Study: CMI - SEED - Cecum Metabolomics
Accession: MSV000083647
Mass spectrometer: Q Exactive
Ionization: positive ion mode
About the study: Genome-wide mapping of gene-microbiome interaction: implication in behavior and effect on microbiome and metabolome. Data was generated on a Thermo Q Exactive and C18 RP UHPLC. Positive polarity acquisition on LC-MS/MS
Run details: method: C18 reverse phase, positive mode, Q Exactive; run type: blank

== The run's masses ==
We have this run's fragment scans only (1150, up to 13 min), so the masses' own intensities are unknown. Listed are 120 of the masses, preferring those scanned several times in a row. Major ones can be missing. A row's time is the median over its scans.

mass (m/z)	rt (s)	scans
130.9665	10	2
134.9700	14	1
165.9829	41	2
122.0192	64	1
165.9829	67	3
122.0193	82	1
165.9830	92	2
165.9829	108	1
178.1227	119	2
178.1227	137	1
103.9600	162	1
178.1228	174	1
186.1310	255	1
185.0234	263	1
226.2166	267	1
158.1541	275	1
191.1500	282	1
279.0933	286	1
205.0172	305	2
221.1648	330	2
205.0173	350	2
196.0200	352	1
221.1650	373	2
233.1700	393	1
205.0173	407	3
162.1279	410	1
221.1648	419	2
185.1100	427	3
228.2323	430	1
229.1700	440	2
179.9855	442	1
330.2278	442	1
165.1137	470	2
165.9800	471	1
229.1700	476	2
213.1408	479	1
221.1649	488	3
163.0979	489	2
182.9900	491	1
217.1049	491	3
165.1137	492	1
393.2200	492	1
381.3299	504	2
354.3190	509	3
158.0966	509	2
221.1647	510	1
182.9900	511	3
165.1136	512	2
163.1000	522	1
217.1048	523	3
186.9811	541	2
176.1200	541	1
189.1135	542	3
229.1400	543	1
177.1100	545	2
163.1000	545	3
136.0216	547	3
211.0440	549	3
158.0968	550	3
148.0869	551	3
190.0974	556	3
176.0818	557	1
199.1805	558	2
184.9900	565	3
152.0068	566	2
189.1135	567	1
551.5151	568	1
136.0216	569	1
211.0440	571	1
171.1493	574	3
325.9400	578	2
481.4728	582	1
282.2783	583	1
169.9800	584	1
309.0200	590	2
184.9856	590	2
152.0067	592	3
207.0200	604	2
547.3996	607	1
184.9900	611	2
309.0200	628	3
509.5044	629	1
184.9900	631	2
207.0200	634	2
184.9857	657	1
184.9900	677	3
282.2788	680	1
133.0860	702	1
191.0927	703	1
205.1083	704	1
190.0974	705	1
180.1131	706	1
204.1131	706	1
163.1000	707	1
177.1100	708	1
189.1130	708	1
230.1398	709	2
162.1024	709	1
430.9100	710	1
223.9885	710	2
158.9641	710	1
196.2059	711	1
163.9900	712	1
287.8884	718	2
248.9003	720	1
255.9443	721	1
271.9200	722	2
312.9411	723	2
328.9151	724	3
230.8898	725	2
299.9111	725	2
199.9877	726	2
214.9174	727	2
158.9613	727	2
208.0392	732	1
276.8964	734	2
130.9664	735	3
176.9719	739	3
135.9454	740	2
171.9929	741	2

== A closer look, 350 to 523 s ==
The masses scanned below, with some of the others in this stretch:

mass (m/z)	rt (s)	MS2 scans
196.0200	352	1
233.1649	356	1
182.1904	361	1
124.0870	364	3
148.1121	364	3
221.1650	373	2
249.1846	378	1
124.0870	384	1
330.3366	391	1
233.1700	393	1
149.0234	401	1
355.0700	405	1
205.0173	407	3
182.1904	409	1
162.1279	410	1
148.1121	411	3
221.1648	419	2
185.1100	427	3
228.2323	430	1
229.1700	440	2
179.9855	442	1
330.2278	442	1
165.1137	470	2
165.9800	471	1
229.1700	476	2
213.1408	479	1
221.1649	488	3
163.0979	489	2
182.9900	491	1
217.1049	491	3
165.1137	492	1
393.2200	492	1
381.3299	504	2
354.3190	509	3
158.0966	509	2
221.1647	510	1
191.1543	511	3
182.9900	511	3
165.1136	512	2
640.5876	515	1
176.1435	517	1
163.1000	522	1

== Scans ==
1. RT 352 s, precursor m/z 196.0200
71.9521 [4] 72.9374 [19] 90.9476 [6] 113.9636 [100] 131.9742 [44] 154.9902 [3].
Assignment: Reads as inorganic or metal-containing ion. Confidence 0.80.

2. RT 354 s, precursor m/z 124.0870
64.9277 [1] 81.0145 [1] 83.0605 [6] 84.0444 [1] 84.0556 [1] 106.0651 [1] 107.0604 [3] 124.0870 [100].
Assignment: Ion formula C6H10N3+; adduct and structure open. Confidence 1.00. Likely class: Diazines.
Peaks: 124.0870 = precursor | 107.0604 = C6H7N2+ | 84.0556 = C3H6N3+ | 83.0605 = C4H7N2+

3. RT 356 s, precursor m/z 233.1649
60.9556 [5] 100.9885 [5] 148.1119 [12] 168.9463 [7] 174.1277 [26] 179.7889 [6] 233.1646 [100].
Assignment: Ion formula C14H21N2O+; adduct and structure open. Confidence 0.99.
Peaks: 233.1646 = precursor | 174.1277 = C12H16N+ | 148.1119 = C10H14N+

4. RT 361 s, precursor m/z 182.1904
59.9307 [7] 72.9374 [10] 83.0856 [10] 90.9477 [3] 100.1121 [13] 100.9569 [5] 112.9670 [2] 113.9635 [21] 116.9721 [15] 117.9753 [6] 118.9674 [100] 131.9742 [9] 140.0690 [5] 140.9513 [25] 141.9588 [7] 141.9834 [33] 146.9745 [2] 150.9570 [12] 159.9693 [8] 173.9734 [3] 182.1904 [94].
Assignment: Ion formula C12H24N+; adduct and structure open. Some main peaks are unassigned, so the spectrum may be mixed.

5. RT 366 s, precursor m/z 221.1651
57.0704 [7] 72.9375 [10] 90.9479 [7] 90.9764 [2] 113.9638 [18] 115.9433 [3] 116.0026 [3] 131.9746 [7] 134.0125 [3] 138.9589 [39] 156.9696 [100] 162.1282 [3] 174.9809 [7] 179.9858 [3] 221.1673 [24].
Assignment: Reads as inorganic or metal-containing ion. Confidence 0.80.

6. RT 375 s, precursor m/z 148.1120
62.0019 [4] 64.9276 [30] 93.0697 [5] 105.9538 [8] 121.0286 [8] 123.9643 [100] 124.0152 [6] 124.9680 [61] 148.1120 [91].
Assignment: Ion formula C10H14N+; adduct and structure open. This scan alone may not settle the call. Some main peaks are unassigned, so the spectrum may be mixed.

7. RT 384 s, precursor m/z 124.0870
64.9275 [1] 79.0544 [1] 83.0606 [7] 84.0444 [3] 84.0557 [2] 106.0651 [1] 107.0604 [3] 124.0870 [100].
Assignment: Ion formula C6H10N3+; adduct and structure open. Confidence 1.00. Likely class: Diazines.
Peaks: 124.0870 = precursor | 107.0604 = C6H7N2+ | 84.0557 = C3H6N3+ | 83.0606 = C4H7N2+

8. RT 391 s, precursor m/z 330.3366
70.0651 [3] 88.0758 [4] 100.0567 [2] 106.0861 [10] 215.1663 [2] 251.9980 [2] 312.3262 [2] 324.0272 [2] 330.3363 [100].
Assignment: Ion formula C20H44NO2+; adduct and structure open. Confidence 0.98.
Peaks: 330.3363 = precursor | 312.3262 = C20H42NO+ | 106.0861 = C4H12NO2+ | 88.0758 = C4H10NO+ | 70.0651 = C4H8N+
Possible structures (probability): 2-[hexadecyl(2-hydroxyethyl)amino]ethanol, CCCCCCCCCCCCCCCCN(CCO)CCO as [M+H]+ (16%) | eicosanoate, CCCCCCCCCCCCCCCCCCCC(=O)O as [M+NH4]+ (8%) | none of these (76%)

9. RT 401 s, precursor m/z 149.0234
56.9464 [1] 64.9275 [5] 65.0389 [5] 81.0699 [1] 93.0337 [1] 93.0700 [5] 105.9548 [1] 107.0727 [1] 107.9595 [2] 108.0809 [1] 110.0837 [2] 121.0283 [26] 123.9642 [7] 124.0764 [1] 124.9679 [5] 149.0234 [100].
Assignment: Ion formula C8H5O3+; adduct and structure open. Confidence 0.94.
Peaks: 149.0234 = precursor | 121.0283 = C7H5O2+ | 93.0337 = C6H5O+ | 65.0389 = C5H5+

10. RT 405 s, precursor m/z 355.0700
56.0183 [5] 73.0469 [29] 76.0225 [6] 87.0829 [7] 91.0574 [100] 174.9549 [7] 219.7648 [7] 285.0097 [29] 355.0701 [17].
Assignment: Reads as siloxane background ion. Confidence 0.95.

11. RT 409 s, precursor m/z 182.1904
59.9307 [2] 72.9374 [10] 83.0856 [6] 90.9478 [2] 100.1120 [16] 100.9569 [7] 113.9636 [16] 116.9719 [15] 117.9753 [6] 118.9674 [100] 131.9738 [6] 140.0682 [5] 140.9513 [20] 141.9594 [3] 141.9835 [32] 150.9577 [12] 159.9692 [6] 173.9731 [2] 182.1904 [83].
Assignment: Ion formula C12H24N+; adduct and structure open. Some main peaks are unassigned, so the spectrum may be mixed.

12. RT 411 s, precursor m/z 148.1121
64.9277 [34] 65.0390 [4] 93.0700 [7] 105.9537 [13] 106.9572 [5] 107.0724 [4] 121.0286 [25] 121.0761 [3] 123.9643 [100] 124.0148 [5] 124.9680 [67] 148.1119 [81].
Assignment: Ion formula C10H14N+; adduct and structure open. This scan alone may not settle the call. Some main peaks are unassigned, so the spectrum may be mixed.

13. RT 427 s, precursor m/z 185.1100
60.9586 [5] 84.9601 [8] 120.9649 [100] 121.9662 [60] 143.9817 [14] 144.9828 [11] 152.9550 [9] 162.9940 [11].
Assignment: Reads as inorganic or metal-containing ion. Confidence 0.80.

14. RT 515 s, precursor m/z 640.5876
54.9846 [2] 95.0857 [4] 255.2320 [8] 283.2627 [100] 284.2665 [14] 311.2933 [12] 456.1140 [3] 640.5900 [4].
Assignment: Ion formula probably C39H78NO5+.
Peaks: 640.5900 = precursor | 311.2933 = C20H39O2+ | 283.2627 = C18H35O2+ | 255.2320 = C16H31O2+ | 95.0857 = C7H11+

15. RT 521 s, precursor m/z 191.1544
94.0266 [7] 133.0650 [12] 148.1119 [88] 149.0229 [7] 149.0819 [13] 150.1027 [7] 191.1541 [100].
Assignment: Ion C12H19N2+, likely [M+H]+ of C12H18N2; structure open. This scan alone may not settle the call. Confidence 0.81.
Peaks: 191.1541 = precursor | 148.1119 = C10H14N+

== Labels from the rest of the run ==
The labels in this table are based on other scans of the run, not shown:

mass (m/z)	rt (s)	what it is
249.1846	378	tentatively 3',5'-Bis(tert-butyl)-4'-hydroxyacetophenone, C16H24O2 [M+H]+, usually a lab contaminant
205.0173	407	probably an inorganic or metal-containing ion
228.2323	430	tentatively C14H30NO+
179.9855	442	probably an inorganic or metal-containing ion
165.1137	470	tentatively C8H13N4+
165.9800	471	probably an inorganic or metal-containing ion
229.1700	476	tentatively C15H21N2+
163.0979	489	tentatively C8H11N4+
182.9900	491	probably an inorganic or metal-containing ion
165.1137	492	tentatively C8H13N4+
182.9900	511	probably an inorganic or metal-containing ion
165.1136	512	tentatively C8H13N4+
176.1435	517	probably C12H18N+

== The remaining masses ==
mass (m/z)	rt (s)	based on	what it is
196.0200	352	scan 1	probably an inorganic or metal-containing ion
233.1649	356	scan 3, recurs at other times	C14H21N2O+ (perhaps background, or a peak's tail)
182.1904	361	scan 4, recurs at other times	probably C12H24N+ (the spectrum may be mixed) (perhaps background, or a peak's tail)
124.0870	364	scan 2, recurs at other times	C6H10N3+ (perhaps background, or a peak's tail)
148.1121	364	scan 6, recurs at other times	probably C10H14N+ (the spectrum may be mixed) (perhaps background, or a peak's tail)
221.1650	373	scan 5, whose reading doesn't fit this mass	unknown
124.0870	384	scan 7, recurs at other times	C6H10N3+ (perhaps background, or a peak's tail)
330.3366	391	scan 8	C20H44NO2+
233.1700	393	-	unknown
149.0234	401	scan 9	C8H5O3+
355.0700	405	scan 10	probably a siloxane background ion
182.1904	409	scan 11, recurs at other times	probably C12H24N+ (the spectrum may be mixed) (perhaps background, or a peak's tail)
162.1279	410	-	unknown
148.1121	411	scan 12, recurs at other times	probably C10H14N+ (the spectrum may be mixed) (perhaps background, or a peak's tail)
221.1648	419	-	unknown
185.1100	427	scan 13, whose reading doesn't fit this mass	unknown
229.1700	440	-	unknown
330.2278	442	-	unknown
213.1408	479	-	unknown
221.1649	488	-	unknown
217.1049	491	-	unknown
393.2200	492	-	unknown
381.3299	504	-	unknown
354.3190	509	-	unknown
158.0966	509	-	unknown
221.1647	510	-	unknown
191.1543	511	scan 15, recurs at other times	probably C12H18N2 [M+H]+ (perhaps background, or a peak's tail)
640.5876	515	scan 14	tentatively C39H78NO5+
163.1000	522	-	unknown